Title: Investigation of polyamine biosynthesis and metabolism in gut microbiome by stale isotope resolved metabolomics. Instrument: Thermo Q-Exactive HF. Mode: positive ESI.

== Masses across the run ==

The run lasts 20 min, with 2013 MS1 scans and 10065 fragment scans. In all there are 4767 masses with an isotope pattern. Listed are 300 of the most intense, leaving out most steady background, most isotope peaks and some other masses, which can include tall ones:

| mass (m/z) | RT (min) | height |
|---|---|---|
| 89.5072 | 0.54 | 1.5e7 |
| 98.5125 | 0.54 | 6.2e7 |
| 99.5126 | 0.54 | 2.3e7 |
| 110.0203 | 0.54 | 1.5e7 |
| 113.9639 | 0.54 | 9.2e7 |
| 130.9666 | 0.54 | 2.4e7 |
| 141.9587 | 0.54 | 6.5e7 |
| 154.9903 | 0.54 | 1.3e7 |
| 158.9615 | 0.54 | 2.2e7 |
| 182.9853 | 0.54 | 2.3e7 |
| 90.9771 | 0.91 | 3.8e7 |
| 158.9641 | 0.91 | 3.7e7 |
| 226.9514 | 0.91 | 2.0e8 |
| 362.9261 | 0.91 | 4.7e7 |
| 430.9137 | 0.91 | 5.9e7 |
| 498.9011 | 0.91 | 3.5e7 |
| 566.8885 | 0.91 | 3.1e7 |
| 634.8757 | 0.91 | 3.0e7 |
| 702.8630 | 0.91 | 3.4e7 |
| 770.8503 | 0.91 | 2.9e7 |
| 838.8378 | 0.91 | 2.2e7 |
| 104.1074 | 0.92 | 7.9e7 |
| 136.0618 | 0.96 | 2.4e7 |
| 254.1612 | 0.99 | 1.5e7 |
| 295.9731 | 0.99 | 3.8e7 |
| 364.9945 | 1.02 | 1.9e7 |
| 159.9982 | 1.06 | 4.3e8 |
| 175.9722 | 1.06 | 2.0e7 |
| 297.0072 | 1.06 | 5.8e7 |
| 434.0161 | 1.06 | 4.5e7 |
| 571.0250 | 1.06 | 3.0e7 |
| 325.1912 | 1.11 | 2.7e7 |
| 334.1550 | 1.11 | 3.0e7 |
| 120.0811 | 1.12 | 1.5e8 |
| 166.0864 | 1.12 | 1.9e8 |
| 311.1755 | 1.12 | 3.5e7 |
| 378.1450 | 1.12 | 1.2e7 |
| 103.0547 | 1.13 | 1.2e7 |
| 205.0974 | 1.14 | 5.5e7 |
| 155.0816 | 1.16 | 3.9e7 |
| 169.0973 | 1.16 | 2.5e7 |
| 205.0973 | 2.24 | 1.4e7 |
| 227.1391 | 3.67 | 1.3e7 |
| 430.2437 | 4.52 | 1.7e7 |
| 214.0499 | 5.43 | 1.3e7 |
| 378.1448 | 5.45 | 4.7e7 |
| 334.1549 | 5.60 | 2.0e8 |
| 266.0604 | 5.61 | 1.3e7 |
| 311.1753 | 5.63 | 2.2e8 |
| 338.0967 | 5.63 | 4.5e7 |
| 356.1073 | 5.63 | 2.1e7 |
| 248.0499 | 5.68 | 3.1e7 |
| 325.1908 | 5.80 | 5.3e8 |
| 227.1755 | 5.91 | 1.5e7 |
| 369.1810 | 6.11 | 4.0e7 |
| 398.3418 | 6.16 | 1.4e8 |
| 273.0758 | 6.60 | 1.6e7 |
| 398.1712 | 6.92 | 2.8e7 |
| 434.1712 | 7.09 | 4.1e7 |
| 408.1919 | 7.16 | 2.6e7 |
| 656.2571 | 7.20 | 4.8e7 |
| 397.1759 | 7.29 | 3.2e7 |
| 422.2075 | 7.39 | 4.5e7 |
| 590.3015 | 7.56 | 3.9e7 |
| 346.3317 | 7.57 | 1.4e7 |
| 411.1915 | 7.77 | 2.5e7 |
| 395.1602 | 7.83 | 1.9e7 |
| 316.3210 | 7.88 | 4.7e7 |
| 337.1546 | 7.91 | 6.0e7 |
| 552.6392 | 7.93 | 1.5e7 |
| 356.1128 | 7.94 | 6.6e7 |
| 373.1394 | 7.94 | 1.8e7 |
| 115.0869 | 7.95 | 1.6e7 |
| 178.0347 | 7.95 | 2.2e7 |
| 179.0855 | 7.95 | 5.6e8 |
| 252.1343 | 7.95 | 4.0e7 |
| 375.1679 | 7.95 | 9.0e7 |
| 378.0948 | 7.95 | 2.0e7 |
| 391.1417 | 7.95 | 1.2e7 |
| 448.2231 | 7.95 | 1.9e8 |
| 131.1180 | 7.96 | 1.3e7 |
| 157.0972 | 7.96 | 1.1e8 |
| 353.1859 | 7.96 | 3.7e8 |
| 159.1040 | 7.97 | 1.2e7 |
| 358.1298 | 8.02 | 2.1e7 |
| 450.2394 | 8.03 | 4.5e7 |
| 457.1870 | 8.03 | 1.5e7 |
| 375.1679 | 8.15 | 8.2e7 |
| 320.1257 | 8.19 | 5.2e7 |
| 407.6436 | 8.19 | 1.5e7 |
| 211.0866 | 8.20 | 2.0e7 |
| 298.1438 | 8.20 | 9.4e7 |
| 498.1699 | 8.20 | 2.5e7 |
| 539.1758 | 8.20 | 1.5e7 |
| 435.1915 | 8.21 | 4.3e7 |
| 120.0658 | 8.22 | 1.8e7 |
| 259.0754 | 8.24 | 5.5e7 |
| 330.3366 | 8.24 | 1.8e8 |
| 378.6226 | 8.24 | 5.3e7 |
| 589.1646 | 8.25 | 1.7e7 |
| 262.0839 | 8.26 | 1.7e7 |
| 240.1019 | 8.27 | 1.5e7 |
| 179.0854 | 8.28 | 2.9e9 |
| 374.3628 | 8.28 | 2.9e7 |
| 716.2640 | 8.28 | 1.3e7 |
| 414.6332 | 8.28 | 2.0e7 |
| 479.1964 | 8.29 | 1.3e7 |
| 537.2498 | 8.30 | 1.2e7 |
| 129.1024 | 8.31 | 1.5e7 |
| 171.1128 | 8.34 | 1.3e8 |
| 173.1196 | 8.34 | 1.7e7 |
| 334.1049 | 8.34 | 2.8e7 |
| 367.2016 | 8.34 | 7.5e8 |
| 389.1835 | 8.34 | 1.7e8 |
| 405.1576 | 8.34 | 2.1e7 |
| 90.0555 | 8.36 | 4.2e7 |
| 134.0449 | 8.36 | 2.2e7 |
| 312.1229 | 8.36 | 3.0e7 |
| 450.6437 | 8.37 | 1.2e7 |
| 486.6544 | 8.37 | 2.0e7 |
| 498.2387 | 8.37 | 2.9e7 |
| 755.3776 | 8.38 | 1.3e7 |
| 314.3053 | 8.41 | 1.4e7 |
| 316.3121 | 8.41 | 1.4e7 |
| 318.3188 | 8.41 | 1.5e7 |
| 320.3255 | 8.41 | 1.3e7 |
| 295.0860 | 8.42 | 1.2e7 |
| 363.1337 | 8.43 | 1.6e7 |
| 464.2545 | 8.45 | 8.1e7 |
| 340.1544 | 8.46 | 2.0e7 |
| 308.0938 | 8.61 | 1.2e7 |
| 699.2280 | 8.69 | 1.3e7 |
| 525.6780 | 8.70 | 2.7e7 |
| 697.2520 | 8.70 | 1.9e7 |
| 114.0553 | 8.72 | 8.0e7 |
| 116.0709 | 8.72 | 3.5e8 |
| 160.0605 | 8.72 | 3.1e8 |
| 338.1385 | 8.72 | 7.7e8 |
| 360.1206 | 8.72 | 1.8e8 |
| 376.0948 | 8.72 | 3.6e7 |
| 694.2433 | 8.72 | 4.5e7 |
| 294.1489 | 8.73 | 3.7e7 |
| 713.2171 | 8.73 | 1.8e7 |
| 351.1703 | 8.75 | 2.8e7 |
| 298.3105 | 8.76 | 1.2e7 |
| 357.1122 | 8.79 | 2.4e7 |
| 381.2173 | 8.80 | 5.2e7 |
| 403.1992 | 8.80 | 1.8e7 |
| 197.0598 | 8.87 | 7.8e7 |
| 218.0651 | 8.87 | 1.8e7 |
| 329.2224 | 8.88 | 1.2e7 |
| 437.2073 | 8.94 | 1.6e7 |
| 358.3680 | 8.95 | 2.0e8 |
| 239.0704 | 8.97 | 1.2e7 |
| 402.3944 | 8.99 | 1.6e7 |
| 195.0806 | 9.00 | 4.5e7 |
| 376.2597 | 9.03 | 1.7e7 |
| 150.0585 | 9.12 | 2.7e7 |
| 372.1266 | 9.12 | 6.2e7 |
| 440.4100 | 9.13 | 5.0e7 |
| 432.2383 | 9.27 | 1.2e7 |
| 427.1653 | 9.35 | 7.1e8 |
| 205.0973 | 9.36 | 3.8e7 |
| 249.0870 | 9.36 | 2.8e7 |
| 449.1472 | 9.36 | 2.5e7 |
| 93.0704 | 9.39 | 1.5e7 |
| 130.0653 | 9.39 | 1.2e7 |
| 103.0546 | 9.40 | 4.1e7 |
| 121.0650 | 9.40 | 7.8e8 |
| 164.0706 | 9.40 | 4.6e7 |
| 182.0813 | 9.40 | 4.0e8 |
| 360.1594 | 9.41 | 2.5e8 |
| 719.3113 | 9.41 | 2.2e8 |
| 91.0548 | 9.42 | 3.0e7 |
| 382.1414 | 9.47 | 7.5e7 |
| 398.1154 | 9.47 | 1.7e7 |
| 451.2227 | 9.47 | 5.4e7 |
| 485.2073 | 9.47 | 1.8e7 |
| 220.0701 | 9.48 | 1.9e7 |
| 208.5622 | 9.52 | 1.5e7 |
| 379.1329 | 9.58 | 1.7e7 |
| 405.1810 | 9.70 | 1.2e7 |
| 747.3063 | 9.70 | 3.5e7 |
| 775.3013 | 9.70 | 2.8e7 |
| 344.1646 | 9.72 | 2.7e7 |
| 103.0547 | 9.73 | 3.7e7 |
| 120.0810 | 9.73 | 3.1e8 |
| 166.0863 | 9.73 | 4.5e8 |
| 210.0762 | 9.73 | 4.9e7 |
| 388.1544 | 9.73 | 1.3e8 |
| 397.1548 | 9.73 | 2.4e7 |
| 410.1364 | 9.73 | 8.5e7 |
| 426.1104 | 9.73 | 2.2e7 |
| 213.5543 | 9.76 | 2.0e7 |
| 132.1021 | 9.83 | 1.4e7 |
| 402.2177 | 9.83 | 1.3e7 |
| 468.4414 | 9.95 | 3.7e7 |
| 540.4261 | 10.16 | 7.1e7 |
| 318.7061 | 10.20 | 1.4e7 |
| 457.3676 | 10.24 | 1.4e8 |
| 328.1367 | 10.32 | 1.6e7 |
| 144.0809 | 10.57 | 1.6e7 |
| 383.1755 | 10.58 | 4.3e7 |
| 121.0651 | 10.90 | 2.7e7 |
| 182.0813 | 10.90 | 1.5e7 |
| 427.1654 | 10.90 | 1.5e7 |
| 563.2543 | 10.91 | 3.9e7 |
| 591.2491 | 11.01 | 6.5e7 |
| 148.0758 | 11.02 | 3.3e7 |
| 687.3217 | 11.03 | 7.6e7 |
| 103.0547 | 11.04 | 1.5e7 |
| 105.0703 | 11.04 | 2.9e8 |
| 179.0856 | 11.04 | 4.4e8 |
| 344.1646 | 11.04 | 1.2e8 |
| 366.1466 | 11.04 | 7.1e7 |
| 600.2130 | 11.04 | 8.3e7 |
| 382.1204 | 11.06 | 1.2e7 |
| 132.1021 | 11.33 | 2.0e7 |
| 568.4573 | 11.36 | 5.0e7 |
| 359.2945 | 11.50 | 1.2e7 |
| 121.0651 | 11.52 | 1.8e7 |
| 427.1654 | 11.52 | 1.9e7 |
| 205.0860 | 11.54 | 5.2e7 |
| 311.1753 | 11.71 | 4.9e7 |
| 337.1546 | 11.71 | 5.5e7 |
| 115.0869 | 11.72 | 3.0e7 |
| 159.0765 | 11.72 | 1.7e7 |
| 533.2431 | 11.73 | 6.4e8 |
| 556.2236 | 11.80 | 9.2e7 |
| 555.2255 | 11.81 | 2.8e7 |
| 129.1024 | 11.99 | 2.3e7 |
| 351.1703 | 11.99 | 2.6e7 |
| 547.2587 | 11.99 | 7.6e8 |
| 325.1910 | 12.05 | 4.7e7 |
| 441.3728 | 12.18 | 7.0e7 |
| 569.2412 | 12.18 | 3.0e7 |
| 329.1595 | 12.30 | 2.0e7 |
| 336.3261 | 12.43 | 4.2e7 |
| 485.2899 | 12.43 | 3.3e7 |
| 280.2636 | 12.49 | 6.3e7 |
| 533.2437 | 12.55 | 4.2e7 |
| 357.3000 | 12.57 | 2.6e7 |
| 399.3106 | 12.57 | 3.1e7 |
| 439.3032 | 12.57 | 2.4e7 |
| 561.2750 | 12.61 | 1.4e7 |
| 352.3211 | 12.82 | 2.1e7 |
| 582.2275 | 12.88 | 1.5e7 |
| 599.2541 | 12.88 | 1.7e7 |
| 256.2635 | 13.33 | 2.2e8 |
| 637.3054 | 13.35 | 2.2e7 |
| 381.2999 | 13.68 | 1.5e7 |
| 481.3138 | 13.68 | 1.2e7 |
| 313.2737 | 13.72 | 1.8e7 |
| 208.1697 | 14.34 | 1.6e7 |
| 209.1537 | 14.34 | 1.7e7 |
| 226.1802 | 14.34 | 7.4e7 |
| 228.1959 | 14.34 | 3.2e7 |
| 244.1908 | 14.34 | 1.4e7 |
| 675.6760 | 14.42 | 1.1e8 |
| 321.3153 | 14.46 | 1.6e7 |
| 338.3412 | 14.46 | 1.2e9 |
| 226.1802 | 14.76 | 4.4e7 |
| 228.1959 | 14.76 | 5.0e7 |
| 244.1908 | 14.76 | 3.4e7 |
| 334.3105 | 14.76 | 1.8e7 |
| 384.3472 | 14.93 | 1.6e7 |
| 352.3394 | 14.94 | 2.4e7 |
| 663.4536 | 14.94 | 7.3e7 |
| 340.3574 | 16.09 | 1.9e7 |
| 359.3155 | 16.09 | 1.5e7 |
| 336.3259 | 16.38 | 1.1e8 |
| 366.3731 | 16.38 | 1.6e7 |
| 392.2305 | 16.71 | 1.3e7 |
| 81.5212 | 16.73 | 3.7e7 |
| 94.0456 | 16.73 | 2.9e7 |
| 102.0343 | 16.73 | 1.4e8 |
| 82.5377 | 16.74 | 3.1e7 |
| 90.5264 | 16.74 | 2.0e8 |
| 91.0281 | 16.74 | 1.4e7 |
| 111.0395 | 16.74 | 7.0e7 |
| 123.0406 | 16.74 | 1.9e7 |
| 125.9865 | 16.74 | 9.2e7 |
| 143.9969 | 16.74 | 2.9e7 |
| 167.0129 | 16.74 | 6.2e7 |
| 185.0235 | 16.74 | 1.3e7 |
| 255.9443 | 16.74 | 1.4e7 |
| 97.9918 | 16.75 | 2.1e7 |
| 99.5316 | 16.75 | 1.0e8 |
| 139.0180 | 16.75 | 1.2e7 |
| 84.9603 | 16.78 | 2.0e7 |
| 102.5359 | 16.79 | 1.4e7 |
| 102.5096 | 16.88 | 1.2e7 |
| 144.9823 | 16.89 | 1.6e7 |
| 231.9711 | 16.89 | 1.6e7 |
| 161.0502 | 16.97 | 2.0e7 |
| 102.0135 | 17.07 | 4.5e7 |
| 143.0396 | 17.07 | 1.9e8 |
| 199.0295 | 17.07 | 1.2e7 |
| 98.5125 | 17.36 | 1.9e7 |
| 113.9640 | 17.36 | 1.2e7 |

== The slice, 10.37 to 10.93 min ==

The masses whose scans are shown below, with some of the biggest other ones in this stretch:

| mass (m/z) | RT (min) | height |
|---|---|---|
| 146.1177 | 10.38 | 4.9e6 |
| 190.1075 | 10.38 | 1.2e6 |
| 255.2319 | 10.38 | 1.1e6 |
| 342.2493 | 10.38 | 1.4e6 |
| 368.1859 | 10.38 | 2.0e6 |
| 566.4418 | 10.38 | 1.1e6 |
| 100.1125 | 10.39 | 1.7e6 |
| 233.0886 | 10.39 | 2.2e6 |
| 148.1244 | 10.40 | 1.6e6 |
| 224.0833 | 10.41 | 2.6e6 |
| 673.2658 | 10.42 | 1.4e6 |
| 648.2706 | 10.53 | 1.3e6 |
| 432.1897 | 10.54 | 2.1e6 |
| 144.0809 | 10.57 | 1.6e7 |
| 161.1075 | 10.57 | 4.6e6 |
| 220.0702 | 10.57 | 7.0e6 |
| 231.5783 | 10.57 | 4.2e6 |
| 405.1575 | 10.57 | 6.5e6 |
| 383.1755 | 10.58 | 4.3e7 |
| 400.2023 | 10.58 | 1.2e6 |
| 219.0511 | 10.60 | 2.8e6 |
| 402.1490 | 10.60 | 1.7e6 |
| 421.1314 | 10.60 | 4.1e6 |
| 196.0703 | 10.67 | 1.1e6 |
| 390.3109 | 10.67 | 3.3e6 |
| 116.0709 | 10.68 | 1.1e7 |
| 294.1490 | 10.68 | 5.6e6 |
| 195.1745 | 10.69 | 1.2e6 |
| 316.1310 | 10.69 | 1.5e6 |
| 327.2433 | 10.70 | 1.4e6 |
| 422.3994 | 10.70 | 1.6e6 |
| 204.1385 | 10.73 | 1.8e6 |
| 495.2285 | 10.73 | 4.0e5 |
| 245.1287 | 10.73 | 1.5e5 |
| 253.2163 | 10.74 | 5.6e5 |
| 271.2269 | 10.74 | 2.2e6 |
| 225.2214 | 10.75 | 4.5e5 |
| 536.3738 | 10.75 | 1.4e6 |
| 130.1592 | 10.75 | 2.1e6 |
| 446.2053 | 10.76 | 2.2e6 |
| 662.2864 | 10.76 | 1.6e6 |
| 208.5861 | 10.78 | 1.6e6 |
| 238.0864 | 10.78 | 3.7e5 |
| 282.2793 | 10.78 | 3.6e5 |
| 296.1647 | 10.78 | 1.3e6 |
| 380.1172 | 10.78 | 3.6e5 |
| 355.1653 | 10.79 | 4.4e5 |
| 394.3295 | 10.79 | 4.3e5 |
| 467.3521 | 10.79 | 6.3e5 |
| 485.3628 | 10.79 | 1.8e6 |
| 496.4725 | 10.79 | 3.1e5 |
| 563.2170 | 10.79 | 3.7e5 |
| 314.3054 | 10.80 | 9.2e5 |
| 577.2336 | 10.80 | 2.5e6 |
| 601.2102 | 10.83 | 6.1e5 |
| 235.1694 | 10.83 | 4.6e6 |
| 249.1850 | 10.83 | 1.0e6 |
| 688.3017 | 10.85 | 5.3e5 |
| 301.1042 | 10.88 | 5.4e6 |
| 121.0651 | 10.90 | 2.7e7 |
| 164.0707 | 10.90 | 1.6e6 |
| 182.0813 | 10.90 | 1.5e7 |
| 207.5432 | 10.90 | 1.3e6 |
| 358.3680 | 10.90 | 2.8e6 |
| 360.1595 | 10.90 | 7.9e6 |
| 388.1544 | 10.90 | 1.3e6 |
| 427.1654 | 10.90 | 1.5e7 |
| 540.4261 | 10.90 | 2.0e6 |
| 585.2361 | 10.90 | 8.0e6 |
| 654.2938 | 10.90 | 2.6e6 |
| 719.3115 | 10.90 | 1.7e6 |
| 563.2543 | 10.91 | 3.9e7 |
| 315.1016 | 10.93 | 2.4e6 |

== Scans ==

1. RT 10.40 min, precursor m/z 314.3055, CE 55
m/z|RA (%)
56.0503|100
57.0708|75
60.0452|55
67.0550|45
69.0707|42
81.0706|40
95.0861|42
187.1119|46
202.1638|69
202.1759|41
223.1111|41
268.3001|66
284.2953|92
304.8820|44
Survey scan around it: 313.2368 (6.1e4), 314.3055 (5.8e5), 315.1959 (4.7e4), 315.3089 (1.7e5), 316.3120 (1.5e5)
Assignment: Likely formula C19H39NO2 ([M+H]+, ion C19H40NO2+). (p = 0.72).
Assigned peaks:
  m/z 284.2953 C18H38NO+
  m/z 268.3001 C18H38N+
  m/z 95.0861 C7H11+
  m/z 81.0706 C6H9+
  m/z 69.0707 C5H9+
  m/z 67.0550 C5H7+
  m/z 60.0452 C2H6NO+
  m/z 57.0708 C4H9+
  m/z 56.0503 C3H6N+

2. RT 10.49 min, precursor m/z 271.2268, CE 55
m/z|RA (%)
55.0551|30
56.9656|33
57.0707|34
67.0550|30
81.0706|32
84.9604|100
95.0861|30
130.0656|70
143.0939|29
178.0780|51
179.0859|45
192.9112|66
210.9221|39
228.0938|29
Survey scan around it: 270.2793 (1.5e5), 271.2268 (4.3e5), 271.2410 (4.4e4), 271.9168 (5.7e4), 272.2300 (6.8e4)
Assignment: Tentative composition C16H31O3+. This spectrum alone may not be enough to confirm it. Much of the strong signal is not assigned to this ion.

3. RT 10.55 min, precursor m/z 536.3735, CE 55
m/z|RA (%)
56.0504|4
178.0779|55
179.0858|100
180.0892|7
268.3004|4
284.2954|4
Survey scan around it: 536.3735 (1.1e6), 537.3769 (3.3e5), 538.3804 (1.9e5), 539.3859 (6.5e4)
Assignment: Candidate ion formulas, none certain: C34H50NO4+ 0.86. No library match.

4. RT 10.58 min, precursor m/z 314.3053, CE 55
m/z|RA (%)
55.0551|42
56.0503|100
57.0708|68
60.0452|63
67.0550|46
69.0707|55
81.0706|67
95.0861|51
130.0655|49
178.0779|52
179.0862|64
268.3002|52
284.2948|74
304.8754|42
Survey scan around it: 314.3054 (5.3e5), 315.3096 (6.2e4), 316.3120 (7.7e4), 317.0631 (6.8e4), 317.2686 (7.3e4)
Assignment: The ion is C19H40NO2+. (p = 1.00).
Assigned peaks:
  m/z 268.3002 C18H38N+
  m/z 95.0861 C7H11+
  m/z 81.0706 C6H9+
  m/z 69.0707 C5H9+
  m/z 67.0550 C5H7+
  m/z 60.0452 C2H6NO+
  m/z 57.0708 C4H9+
  m/z 56.0503 C3H6N+
  m/z 55.0551 C4H7+

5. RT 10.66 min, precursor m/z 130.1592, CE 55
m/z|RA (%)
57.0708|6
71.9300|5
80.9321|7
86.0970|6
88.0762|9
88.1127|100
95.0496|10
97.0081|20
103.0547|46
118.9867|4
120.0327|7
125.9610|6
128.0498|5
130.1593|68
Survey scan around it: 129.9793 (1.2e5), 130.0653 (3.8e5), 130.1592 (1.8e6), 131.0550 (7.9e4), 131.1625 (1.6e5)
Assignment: The ion is C8H20N+. (p = 0.98). Likely class: Organonitrogen compounds.
Assigned peaks:
  m/z 130.1593 C8H20N+ precursor
  m/z 88.1127 C5H14N+
  m/z 86.0970 C5H12N+
  m/z 57.0708 C4H9+

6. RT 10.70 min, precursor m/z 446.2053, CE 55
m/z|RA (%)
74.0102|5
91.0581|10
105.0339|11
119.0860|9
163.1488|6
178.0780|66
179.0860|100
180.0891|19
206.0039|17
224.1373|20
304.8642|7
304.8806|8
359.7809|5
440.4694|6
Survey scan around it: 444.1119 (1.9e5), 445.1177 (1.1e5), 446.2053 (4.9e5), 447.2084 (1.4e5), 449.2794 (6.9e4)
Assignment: Fragments with one fitting formula: 163.1488 C12H19+, 119.0860 C9H11+. No confident formula. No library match.

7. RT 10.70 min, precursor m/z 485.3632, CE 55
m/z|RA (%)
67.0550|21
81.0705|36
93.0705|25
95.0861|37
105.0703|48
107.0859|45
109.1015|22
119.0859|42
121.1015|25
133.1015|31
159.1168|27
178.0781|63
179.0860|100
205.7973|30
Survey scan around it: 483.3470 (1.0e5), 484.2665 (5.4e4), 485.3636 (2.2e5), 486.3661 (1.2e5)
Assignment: The ion is C31H49O4+. (p = 1.00).
Assigned peaks:
  m/z 179.0860 C14H11+
  m/z 178.0781 C14H10+•
  m/z 159.1168 C12H15+
  m/z 133.1015 C10H13+
  m/z 121.1015 C9H13+
  m/z 119.0859 C9H11+
  m/z 109.1015 C8H13+
  m/z 107.0859 C8H11+
  m/z 105.0703 C8H9+
  m/z 95.0861 C7H11+
  m/z 93.0705 C7H9+
  m/z 81.0705 C6H9+
  m/z 67.0550 C5H7+

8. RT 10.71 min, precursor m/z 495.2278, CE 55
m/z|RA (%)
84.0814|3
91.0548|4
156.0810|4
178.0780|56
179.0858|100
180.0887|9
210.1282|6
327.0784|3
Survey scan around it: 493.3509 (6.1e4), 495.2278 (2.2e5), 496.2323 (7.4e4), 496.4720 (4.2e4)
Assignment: Likely formula C31H30N2O4 ([M+H]+, ion C31H31N2O4+). (p = 0.71). Likely class: Fluorenes.
Chance of each structure for C31H30N2O4 [M+H]+:
  O=C(NC(CCCCNc1cccc2ccccc12)C(=O)O)OCC1c2ccccc2-c2ccccc21 0.18
  not listed 0.82
Assigned peaks:
  m/z 210.1282 C15H16N+
  m/z 179.0858 C14H11+
  m/z 178.0780 C14H10+•
  m/z 91.0548 C7H7+

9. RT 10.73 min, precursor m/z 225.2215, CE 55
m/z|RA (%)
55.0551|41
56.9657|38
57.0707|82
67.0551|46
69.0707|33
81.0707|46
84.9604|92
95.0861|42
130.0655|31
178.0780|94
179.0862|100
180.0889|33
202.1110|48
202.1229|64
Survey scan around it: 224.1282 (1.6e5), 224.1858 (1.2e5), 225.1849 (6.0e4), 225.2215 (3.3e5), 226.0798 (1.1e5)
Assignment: Tentative composition C15H29O+. Much of the strong signal is not assigned to this ion.

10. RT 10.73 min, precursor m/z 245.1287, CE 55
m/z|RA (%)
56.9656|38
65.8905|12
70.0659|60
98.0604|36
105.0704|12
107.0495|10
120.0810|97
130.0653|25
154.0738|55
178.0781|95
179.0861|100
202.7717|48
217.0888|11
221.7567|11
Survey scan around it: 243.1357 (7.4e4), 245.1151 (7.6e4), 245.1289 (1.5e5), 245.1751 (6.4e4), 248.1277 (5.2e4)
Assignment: The ion is C14H17N2O2+.

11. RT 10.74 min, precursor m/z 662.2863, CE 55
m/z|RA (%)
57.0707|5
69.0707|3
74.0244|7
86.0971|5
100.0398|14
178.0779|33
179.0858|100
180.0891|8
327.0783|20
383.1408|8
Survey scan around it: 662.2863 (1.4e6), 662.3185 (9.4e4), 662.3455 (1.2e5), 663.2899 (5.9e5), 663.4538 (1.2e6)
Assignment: Fragments with one fitting formula: 100.0398 C4H6NO2+, 74.0244 C2H4NO2+. Candidate ion formulas, none certain: C39H40N3O7+ 0.22. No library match.

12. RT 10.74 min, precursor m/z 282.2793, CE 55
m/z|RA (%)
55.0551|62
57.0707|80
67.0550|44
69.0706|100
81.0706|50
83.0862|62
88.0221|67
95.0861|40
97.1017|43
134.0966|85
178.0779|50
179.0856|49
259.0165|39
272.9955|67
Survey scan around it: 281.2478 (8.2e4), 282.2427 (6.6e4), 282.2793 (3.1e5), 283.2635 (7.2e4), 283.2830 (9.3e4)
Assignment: The ion is C18H36NO+. (p = 0.97).
Assigned peaks:
  m/z 97.1017 C7H13+
  m/z 95.0861 C7H11+
  m/z 83.0862 C6H11+
  m/z 81.0706 C6H9+
  m/z 69.0706 C5H9+
  m/z 67.0550 C5H7+
  m/z 57.0707 C4H9+
  m/z 55.0551 C4H7+

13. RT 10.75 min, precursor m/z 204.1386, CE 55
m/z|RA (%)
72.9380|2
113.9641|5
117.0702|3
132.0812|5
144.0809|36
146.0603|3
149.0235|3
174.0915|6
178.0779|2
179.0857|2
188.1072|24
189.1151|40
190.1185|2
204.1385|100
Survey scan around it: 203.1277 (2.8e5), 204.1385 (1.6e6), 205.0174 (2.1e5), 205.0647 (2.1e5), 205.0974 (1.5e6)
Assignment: Likely formula C13H17NO ([M+H]+, ion C13H18NO+). (p = 0.82).
Assigned peaks:
  m/z 204.1385 C13H18NO+ precursor
  m/z 189.1151 C12H15NO+•
  m/z 188.1072 C12H14NO+
  m/z 174.0915 C11H12NO+
  m/z 146.0603 C9H8NO+
  m/z 144.0809 C10H10N+
  m/z 132.0812 C9H10N+
  m/z 117.0702 C9H9+

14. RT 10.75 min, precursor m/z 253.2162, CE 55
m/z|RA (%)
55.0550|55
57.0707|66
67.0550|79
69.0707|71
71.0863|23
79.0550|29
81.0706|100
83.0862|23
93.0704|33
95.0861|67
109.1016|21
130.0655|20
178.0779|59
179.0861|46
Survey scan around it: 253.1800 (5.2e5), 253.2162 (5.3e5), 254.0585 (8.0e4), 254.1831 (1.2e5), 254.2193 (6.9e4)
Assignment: The ion is C16H29O2+. (p = 1.00).
Assigned peaks:
  m/z 109.1016 C8H13+
  m/z 95.0861 C7H11+
  m/z 93.0704 C7H9+
  m/z 83.0862 C6H11+
  m/z 81.0706 C6H9+
  m/z 79.0550 C6H7+
  m/z 71.0863 C5H11+
  m/z 69.0707 C5H9+
  m/z 67.0550 C5H7+
  m/z 57.0707 C4H9+
  m/z 55.0550 C4H7+

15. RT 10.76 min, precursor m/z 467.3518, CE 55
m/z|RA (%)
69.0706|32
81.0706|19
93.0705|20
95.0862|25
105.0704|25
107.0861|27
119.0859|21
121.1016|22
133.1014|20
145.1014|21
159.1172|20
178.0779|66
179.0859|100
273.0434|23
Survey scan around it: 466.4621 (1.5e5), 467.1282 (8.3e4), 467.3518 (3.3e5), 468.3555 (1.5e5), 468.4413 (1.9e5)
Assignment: Tentative composition C31H47O3+. This ion alone may not settle the call. (p = 0.84).
Assigned peaks:
  m/z 179.0859 C14H11+
  m/z 178.0779 C14H10+•
  m/z 159.1172 C12H15+
  m/z 145.1014 C11H13+
  m/z 133.1014 C10H13+
  m/z 121.1016 C9H13+
  m/z 119.0859 C9H11+
  m/z 107.0861 C8H11+
  m/z 105.0704 C8H9+
  m/z 95.0862 C7H11+
  m/z 93.0705 C7H9+
  m/z 81.0706 C6H9+
  m/z 69.0706 C5H9+

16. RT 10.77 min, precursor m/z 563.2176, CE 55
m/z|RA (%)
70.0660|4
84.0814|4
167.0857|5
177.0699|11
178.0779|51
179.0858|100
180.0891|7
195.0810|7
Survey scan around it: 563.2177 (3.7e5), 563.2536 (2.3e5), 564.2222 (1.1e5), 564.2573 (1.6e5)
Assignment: [M+H]+ of C34H30N2O6; a weak lead is 2,4-bis(9H-fluoren-9-ylmethoxycarbonylamino)butanoic acid, O=C(NCCC(NC(=O)OCC1c2ccccc2-c2ccccc21)C(=O)O)OCC1c2ccccc2-c2ccccc21 or something close to it. (p = 0.50).
Chance of each structure for C34H30N2O6 [M+H]+:
  2,4-bis(9H-fluoren-9-ylmethoxycarbonylamino)butanoic acid, O=C(NCCC(NC(=O)OCC1c2ccccc2-c2ccccc21)C(=O)O)OCC1c2ccccc2-c2ccccc21 0.39
  CC(C(=O)O)N(CNC(=O)OCC1c2ccccc2-c2ccccc21)C(=O)OCC1c2ccccc2-c2ccccc21 0.06
  not listed 0.55
Assigned peaks:
  m/z 195.0810 C14H11O+
  m/z 179.0858 C14H11+
  m/z 178.0779 C14H10+•
  m/z 177.0699 C14H9+
  m/z 167.0857 C13H11+
  m/z 84.0814 C5H10N+

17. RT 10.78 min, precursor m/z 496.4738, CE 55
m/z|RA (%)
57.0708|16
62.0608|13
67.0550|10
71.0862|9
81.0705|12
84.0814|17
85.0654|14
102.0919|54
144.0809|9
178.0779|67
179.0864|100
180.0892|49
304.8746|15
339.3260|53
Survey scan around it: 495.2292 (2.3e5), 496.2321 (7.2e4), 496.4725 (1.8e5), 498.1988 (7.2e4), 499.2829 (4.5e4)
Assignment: Fragments with one fitting formula: 144.0809 C10H10N+, 102.0919 C5H12NO+, 85.0654 C5H9O+, 84.0814 C5H10N+, 81.0705 C6H9+, 71.0862 C5H11+, 67.0550 C5H7+. Possible markers: 84.0814 (lysine or pipecolate immonium). Candidate ion formulas, none certain: C31H62NO3+ 0.43. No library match.

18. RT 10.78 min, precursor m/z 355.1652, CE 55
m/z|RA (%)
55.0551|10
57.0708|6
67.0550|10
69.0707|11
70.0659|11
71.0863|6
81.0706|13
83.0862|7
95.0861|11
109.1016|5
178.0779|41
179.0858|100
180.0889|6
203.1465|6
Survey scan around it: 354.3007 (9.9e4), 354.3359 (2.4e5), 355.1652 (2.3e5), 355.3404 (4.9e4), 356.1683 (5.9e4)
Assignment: Tentative composition C20H23N2O4+. (p = 0.61).
Chance of each structure for C20H22N2O4 [M+H]+:
  NCCCC(NC(=O)OCC1c2ccccc2-c2ccccc21)C(=O)O 0.39
  not listed 0.61
Assigned peaks:
  m/z 179.0858 C14H11+
  m/z 178.0779 C14H10+•
  m/z 109.1016 C8H13+
  m/z 95.0861 C7H11+
  m/z 83.0862 C6H11+
  m/z 81.0706 C6H9+
  m/z 71.0863 C5H11+
  m/z 70.0659 C4H8N+
  m/z 69.0707 C5H9+
  m/z 67.0550 C5H7+
  m/z 57.0708 C4H9+
  m/z 55.0551 C4H7+

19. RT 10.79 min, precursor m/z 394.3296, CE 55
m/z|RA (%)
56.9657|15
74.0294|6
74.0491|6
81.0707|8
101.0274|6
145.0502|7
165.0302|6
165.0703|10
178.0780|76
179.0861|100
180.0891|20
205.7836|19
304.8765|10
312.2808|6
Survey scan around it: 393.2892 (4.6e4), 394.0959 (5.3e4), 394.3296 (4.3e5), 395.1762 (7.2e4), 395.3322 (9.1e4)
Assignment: Tentative composition C22H45NNaO3+. This ion alone may not settle the call.

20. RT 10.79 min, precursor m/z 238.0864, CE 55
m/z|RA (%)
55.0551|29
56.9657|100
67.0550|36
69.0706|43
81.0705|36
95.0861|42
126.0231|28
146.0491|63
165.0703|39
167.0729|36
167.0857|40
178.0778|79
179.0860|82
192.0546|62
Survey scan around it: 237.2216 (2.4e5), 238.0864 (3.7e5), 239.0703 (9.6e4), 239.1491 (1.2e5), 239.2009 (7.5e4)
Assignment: Tentative composition C15H12NO2+.

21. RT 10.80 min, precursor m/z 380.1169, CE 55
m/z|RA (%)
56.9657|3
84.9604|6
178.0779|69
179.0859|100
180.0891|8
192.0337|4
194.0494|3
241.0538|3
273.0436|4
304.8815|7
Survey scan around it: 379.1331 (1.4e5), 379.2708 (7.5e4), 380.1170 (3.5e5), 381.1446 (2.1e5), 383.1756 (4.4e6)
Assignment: Candidate ion formulas, none certain: C18H22NO6S+ 0.31. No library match.

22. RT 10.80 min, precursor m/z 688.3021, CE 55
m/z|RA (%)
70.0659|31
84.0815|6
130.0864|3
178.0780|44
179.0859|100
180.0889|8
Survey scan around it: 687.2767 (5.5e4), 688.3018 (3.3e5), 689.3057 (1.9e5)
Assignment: Fragments with one fitting formula: 84.0815 C5H10N+, 70.0659 C4H8N+. Possible markers: 70.0659 (proline immonium). No confident formula. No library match.

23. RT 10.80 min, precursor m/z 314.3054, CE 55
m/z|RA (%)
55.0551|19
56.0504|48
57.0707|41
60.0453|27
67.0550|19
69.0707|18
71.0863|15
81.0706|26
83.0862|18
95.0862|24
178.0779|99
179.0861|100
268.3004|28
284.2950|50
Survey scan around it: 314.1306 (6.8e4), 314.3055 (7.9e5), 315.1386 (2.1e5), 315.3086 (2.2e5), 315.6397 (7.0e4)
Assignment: Likely formula C19H39NO2 ([M+H]+, ion C19H40NO2+). (p = 0.74).
Assigned peaks:
  m/z 284.2950 C18H38NO+
  m/z 268.3004 C18H38N+
  m/z 95.0862 C7H11+
  m/z 83.0862 C6H11+
  m/z 81.0706 C6H9+
  m/z 71.0863 C5H11+
  m/z 69.0707 C5H9+
  m/z 67.0550 C5H7+
  m/z 60.0453 C2H6NO+
  m/z 57.0707 C4H9+
  m/z 56.0504 C3H6N+
  m/z 55.0551 C4H7+

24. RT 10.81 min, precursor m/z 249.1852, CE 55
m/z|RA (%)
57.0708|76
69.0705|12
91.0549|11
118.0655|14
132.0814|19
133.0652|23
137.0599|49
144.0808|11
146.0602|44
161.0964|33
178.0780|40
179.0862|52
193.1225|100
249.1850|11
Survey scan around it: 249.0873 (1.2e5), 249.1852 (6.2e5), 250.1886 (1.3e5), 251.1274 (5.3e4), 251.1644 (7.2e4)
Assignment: The ion is C16H25O2+. (p = 0.98).
Assigned peaks:
  m/z 249.1850 C16H25O2+ precursor
  m/z 193.1225 C12H17O2+
  m/z 161.0964 C11H13O+
  m/z 137.0599 C8H9O2+
  m/z 133.0652 C9H9O+
  m/z 91.0549 C7H7+
  m/z 69.0705 C5H9+
  m/z 57.0708 C4H9+

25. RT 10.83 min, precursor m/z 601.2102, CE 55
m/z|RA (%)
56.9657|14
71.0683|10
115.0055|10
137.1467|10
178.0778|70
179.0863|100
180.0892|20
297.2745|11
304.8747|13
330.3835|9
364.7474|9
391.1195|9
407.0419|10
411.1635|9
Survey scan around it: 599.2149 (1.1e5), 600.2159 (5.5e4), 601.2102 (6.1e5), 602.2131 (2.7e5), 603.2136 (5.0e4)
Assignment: Tentative composition C35H34KN2O5+. (p = 0.76). Likely class: Fluorenes. This ion alone may not settle the call.
Assigned peaks:
  m/z 179.0863 C14H11+
  m/z 178.0778 C14H10+•

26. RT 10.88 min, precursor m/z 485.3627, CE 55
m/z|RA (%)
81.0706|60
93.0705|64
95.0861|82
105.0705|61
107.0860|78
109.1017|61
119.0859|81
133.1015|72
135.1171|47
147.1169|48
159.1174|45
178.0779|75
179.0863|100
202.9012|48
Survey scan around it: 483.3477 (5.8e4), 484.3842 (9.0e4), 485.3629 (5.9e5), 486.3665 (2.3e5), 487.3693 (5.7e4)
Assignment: The ion is C31H49O4+. (p = 1.00).
Assigned peaks:
  m/z 179.0863 C14H11+
  m/z 178.0779 C14H10+•
  m/z 159.1174 C12H15+
  m/z 147.1169 C11H15+
  m/z 135.1171 C10H15+
  m/z 133.1015 C10H13+
  m/z 119.0859 C9H11+
  m/z 109.1017 C8H13+
  m/z 107.0860 C8H11+
  m/z 105.0705 C8H9+
  m/z 95.0861 C7H11+
  m/z 93.0705 C7H9+
  m/z 81.0706 C6H9+

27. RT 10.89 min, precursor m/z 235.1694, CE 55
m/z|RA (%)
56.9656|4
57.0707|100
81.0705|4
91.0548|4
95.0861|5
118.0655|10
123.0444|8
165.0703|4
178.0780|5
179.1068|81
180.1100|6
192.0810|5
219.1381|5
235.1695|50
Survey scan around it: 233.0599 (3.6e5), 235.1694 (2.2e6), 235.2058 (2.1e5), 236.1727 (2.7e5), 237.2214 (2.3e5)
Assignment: [M+H]+ of C15H22O2, probably 3,5-Ditert-butyl-4-hydroxybenzaldehyde, CC(C)(C)c1cc(C=O)cc(C(C)(C)C)c1O. (p = 0.85).
Chance of each structure for C15H22O2 [M+H]+:
  3,5-Ditert-butyl-4-hydroxybenzaldehyde, CC(C)(C)c1cc(C=O)cc(C(C)(C)C)c1O 0.85
  3,5-Di-tert-butylsalicylaldehyde, CC(C)(C)c1cc(C=O)c(O)c(C(C)(C)C)c1 0.06
  not listed 0.09
Assigned peaks:
  m/z 235.1695 C15H23O2+ precursor
  m/z 219.1381 C14H19O2+
  m/z 179.1068 C11H15O2+
  m/z 123.0444 C7H7O2+
  m/z 95.0861 C7H11+
  m/z 91.0548 C7H7+ benzyl/tropylium
  m/z 57.0707 C4H9+

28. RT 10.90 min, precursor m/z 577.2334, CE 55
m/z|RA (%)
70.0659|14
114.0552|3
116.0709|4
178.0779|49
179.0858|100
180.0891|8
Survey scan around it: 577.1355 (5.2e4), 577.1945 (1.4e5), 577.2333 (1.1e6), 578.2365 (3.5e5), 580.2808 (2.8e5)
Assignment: [M+H]+ of C35H32N2O6; best candidate, uncertain: 2,5-bis(9H-fluoren-9-ylmethoxycarbonylamino)pentanoic acid, O=C(NCCCC(NC(=O)OCC1c2ccccc2-c2ccccc21)C(=O)O)OCC1c2ccccc2-c2ccccc21. (p = 0.68).
Chance of each structure for C35H32N2O6 [M+H]+:
  2,5-bis(9H-fluoren-9-ylmethoxycarbonylamino)pentanoic acid, O=C(NCCCC(NC(=O)OCC1c2ccccc2-c2ccccc21)C(=O)O)OCC1c2ccccc2-c2ccccc21 0.68
  NCCCC(C(=O)O)N(C(=O)OCC1c2ccccc2-c2ccccc21)C(=O)OCC1c2ccccc2-c2ccccc21 0.03
  not listed 0.29
Assigned peaks:
  m/z 179.0858 C14H11+
  m/z 178.0779 C14H10+•
  m/z 70.0659 C4H8N+

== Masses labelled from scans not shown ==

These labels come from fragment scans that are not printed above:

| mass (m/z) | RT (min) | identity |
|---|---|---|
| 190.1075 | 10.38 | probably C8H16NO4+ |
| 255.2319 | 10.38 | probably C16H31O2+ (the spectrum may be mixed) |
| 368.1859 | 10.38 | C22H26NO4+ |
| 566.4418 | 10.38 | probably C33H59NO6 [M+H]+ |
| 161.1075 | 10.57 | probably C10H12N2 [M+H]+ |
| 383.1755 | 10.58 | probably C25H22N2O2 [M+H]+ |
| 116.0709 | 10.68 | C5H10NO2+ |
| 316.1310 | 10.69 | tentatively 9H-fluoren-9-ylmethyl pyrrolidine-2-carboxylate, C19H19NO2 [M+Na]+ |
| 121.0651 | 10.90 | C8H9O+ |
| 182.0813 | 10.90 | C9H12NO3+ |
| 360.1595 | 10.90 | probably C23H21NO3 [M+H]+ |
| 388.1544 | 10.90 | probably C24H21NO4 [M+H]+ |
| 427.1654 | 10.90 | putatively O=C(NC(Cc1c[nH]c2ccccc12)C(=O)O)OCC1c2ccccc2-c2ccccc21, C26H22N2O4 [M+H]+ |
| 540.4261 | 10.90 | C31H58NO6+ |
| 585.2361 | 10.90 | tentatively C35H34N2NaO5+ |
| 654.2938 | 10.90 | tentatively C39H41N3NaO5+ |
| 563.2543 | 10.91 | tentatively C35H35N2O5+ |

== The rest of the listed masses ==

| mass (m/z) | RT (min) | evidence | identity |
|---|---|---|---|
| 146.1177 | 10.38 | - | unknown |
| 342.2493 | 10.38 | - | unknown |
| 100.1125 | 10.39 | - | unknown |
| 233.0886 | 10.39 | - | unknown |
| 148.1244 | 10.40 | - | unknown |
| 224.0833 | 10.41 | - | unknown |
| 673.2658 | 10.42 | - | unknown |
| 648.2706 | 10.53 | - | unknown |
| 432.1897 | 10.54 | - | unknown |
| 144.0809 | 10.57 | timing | probably [M+H-NH3]+ of the molecule that gives 161.1075 (C10H12N2) |
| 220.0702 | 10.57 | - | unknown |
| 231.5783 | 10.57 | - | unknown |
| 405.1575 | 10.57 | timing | probably [M+Na]+ of the molecule that gives 383.1755 (C25H22N2O2) |
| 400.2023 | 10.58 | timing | probably [M+NH4]+ of the molecule that gives 383.1755 (C25H22N2O2) |
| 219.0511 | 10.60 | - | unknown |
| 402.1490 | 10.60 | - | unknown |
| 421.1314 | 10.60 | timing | probably [M+K]+ of the molecule that gives 383.1755 (C25H22N2O2) |
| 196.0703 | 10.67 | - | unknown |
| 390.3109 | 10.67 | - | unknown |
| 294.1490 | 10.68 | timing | probably [M+H]+ of the molecule that gives 316.1310 (C19H19NO2) |
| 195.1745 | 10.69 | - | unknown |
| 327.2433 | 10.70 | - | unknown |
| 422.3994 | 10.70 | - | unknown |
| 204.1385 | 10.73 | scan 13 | probably C13H17NO [M+H]+ |
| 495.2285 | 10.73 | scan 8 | probably C31H30N2O4 [M+H]+ |
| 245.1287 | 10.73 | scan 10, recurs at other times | probably C14H17N2O2+ (perhaps background, or a peak's tail) |
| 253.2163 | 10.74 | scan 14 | C16H29O2+ |
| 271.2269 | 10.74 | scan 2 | tentatively C16H31O3+ (the spectrum may be mixed) |
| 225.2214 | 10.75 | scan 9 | tentatively C15H29O+ (the spectrum may be mixed) |
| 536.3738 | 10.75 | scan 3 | unknown |
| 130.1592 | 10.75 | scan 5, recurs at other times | C8H20N+ (perhaps background, or a peak's tail) |
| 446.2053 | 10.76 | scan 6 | unknown |
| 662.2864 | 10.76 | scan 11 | unknown |
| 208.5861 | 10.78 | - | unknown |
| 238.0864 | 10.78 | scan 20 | tentatively C15H12NO2+ |
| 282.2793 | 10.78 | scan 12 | C18H36NO+ |
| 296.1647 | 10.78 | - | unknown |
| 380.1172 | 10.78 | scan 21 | unknown |
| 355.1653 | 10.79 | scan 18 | tentatively C20H23N2O4+ |
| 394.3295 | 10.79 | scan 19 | tentatively C22H45NNaO3+ |
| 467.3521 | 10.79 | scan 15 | tentatively C31H47O3+ |
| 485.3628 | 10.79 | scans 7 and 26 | C31H49O4+ |
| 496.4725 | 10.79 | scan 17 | unknown |
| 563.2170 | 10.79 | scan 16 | tentatively 2,4-bis(9H-fluoren-9-ylmethoxycarbonylamino)butanoic acid or an isomer, C34H30N2O6 [M+H]+ |
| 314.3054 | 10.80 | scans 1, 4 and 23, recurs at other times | probably C19H39NO2 [M+H]+ (perhaps background, or a peak's tail) |
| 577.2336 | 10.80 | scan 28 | tentatively 2,5-bis(9H-fluoren-9-ylmethoxycarbonylamino)pentanoic acid, C35H32N2O6 [M+H]+ |
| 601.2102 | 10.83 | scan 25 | tentatively C35H34KN2O5+ |
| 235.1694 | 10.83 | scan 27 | likely 3,5-Ditert-butyl-4-hydroxybenzaldehyde, C15H22O2 [M+H]+, usually a lab contaminant |
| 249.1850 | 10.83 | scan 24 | C16H25O2+ |
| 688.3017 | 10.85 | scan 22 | unknown |
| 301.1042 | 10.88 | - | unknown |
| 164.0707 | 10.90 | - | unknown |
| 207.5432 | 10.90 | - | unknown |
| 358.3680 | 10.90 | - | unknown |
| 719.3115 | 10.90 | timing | probably [2M+H]+ of the molecule that gives 360.1595 (C23H21NO3) |
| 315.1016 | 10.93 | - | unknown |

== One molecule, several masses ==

- At 10.57 min, 2 masses probably come from one molecule, C10H12N2: 161.1075 [M+H]+ and 144.0809 [M+H-NH3]+.
- At 10.58 min, 4 masses probably come from one molecule, C25H22N2O2: 383.1755 [M+H]+, 405.1575 [M+Na]+, 400.2023 [M+NH4]+ and 421.1314 [M+K]+.
- At 10.69 min, 2 masses probably come from one molecule, tentatively 9H-fluoren-9-ylmethyl pyrrolidine-2-carboxylate (C19H19NO2): 316.1310 [M+Na]+ and 294.1490 [M+H]+.
- At 10.90 min, 2 masses probably come from one molecule, C23H21NO3: 360.1595 [M+H]+ and 719.3115 [2M+H]+.